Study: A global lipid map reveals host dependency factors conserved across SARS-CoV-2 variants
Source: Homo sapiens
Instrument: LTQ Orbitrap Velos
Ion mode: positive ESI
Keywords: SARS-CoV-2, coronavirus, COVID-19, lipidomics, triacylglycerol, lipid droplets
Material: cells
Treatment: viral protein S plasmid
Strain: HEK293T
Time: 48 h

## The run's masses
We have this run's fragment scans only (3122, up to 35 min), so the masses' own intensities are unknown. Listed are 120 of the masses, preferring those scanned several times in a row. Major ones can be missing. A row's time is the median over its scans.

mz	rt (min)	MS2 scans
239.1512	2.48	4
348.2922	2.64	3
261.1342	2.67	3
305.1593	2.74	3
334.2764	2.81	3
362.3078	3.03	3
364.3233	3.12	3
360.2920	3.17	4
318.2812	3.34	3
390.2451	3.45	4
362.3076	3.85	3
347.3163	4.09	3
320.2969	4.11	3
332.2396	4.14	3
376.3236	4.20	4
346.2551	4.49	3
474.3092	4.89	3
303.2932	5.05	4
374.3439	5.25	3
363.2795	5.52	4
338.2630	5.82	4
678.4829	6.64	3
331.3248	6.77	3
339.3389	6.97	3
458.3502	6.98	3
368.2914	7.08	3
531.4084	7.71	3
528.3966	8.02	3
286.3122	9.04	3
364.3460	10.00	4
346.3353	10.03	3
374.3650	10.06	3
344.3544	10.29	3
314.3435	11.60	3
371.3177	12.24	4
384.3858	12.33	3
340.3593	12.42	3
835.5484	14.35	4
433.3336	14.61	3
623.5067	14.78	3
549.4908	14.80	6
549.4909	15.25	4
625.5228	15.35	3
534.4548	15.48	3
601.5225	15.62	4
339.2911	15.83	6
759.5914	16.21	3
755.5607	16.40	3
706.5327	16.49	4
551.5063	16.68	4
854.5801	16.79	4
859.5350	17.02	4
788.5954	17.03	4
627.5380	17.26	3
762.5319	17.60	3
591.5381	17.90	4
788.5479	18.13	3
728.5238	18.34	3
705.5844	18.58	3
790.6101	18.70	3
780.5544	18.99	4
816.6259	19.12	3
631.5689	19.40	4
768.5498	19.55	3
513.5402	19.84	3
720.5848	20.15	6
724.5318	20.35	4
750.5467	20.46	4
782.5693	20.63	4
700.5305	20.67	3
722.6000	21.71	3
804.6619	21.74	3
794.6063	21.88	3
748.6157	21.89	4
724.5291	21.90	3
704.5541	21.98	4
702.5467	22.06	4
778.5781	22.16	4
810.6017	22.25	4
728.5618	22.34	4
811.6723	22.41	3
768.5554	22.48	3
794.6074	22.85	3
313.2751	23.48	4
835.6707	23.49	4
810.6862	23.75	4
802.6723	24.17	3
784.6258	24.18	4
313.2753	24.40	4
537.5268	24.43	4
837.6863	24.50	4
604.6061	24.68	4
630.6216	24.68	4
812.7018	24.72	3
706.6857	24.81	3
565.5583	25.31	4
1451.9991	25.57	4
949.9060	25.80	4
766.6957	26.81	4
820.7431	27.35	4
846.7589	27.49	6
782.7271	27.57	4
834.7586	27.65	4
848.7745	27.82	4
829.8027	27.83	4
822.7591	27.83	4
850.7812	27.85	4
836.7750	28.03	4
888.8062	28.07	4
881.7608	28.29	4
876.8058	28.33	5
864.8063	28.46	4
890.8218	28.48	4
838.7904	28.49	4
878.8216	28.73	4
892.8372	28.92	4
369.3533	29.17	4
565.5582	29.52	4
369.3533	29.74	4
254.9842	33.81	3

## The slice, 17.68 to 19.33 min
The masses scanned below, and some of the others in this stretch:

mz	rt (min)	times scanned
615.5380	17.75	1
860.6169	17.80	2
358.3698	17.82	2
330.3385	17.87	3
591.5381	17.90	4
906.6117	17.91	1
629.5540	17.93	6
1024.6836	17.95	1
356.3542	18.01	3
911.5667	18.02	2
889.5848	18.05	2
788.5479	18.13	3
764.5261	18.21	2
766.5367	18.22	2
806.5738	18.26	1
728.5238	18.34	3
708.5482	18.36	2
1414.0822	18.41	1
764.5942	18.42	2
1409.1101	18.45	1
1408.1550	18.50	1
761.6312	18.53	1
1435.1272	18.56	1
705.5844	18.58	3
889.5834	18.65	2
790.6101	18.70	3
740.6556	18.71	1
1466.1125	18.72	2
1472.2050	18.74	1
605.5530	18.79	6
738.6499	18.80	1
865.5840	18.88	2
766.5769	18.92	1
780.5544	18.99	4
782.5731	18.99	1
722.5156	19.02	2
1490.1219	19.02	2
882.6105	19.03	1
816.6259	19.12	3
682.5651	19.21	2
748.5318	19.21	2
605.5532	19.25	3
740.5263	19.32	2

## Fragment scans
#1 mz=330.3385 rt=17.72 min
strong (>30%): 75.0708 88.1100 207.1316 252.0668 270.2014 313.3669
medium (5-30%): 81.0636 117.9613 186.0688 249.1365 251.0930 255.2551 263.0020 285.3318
Ion formula probably C20H44NO2+. Some main peaks are unassigned, so the spectrum may be mixed.

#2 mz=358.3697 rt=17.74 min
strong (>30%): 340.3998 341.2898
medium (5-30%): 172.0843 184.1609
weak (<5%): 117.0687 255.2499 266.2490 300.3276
Ion formula C22H48NO2+; adduct and structure open. Some main peaks are unassigned, so the spectrum may be mixed.

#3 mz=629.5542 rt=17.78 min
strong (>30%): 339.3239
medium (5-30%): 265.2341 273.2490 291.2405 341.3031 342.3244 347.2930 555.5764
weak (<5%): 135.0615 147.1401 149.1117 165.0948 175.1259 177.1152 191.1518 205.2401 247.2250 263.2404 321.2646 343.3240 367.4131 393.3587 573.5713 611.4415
Ion formula C41H73O4+; adduct and structure open. This scan alone may not settle the call.

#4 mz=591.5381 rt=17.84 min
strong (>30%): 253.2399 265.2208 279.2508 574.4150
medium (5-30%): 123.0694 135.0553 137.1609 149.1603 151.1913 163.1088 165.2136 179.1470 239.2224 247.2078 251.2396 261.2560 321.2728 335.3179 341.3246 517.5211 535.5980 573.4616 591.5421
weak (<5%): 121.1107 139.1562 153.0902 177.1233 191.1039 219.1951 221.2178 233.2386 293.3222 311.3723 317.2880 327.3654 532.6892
Ion formula probably C38H71O4+. Some main peaks are unassigned, so the spectrum may be mixed.

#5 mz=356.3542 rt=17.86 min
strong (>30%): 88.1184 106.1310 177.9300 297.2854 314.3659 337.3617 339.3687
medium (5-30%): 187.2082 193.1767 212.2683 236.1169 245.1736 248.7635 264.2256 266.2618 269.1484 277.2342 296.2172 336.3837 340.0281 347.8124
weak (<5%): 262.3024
Ion formula probably C22H46NO2+. Some main peaks are unassigned, so the spectrum may be mixed.

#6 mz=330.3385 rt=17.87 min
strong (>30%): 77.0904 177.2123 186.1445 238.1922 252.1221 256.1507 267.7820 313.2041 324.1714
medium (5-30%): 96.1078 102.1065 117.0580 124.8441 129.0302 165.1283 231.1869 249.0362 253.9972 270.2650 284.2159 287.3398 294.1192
Ion formula probably C20H44NO2+. This scan alone may not settle the call. Some main peaks are unassigned, so the spectrum may be mixed.

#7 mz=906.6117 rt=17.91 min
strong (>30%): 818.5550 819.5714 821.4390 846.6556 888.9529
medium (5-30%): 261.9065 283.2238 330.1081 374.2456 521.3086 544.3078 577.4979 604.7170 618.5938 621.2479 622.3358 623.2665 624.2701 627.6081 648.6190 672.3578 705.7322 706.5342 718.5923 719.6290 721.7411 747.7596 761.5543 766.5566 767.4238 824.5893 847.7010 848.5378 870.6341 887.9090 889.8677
Ion formula probably C47H89NO13P+.

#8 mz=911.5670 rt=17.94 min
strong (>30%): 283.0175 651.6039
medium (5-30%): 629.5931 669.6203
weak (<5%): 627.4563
A weak lead: PI 40:6, C49H83O13P, [M+H]+. This scan alone may not settle the call. (p = 0.66).
Peak formulas, by exact mass:
283.0175 = C15H8O4P+
669.6203 = C45H81O3+

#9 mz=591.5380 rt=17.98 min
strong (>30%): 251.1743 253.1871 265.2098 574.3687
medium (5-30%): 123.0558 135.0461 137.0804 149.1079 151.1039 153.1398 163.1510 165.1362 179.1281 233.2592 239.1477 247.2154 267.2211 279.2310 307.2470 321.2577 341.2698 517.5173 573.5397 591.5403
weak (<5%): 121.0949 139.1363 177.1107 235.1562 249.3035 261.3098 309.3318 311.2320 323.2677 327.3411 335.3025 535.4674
Ion formula probably C38H71O4+. This scan alone may not settle the call. Some main peaks are unassigned, so the spectrum may be mixed.

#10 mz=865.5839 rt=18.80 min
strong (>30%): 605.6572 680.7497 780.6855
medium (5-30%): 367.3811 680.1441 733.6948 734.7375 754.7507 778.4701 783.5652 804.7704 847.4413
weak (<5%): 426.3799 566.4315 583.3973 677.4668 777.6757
Ion formula probably C45H86O13P+. Another ion of the same compound would help confirm this. Some main peaks are unassigned, so the spectrum may be mixed.

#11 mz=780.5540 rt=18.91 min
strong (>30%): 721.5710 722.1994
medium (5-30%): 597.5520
Ion formula C42H80NNaO8P+; adduct and structure open. This scan alone may not settle the call. Some main peaks are unassigned, so the spectrum may be mixed.

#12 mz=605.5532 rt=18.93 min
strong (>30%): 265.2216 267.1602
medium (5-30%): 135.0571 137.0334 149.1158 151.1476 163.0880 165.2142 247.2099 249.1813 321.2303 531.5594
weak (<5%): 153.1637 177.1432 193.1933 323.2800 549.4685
Ion formula C39H73O4+; adduct and structure open. This scan alone may not settle the call. Some main peaks are unassigned, so the spectrum may be mixed.

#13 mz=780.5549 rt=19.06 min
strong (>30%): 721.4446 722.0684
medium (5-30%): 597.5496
Ion formula probably C42H80NNaO8P+. This scan alone may not settle the call. Some main peaks are unassigned, so the spectrum may be mixed.

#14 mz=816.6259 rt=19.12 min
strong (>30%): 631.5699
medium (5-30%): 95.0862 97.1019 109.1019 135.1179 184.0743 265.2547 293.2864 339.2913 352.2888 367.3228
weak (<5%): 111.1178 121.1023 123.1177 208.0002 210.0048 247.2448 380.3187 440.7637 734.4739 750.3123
Small ions: 135.1179 C10H15+, 109.1019 C8H13+, 97.1019 C7H13+, 95.0862 C7H11+.

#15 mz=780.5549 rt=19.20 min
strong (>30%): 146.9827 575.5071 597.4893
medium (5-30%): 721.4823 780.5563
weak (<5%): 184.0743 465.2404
C42H80NNaO8P+; most likely C42H80NO8P as [M+Na]+. No structure assigned. (p = 0.83). Likely class: Glycerophospholipids.
Peak formulas, by exact mass:
146.9827 = C2H5NaO4P+
575.5071 = C37H67O4+
721.4823 = C39H71NaO8P+ loss of C3H9N
780.5563 = C42H80NNaO8P+ (precursor)

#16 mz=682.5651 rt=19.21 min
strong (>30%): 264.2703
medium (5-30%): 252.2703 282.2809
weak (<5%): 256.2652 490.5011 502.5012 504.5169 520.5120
Probably HexCer 34:1;O2, C40H77NO8, as [M+H-H2O]+. (p = 0.81).
Peak formulas, by exact mass:
252.2703 = C17H34N+
264.2703 = C18H34N+
282.2809 = C18H36NO+
504.5169 = C34H66NO+
520.5120 = C34H66NO2+

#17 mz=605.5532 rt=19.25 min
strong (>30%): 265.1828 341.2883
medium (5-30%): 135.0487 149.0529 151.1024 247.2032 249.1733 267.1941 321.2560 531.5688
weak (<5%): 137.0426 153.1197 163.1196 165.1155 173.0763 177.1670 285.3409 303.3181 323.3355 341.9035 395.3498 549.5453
Ion formula probably C39H73O4+. Some main peaks are unassigned, so the spectrum may be mixed.

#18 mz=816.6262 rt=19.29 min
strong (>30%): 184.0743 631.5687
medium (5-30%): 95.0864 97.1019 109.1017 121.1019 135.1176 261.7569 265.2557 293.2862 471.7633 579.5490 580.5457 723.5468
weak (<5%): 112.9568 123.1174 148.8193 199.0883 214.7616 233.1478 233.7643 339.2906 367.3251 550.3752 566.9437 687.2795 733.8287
Small ions: 135.1176 C10H15+, 121.1019 C9H13+, 109.1017 C8H13+, 97.1019 C7H13+, 95.0864 C7H11+.

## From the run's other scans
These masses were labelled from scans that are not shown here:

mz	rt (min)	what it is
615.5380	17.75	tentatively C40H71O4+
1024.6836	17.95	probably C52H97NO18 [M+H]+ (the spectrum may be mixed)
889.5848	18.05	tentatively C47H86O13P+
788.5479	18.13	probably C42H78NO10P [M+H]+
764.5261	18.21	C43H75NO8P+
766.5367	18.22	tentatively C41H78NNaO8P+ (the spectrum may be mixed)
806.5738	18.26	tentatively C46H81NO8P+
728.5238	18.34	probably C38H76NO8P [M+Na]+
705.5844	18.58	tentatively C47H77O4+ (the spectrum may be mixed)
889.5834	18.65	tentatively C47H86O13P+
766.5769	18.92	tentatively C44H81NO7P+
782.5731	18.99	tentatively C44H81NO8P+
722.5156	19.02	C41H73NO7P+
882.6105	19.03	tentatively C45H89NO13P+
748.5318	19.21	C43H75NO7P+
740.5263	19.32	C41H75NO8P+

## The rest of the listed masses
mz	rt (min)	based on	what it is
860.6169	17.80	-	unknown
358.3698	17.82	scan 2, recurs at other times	probably C22H48NO2+ (the spectrum may be mixed) (perhaps background, or a peak's tail)
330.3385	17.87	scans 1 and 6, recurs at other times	tentatively C20H44NO2+ (the spectrum may be mixed) (perhaps background, or a peak's tail)
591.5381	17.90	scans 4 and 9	tentatively C38H71O4+ (the spectrum may be mixed)
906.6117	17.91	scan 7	tentatively C47H89NO13P+
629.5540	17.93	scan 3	probably C41H73O4+
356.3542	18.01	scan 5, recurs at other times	tentatively C22H46NO2+ (the spectrum may be mixed) (perhaps background, or a peak's tail)
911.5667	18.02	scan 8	tentatively PI 40:6, C49H83O13P [M+H]+
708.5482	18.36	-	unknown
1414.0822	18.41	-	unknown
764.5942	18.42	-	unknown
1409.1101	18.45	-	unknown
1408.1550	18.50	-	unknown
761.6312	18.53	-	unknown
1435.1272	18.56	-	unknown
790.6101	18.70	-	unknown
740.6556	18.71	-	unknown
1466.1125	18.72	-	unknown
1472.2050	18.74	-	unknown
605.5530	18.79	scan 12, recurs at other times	probably C39H73O4+ (the spectrum may be mixed) (perhaps background, or a peak's tail)
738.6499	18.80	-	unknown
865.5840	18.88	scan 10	tentatively C45H86O13P+ (the spectrum may be mixed)
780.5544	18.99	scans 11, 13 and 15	probably C42H80NO8P [M+Na]+
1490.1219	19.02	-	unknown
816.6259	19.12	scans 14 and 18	unknown
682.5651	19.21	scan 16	likely HexCer 34:1;O2, C40H77NO8 [M+H-H2O]+
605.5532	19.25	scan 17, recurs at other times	tentatively C39H73O4+ (the spectrum may be mixed) (perhaps background, or a peak's tail)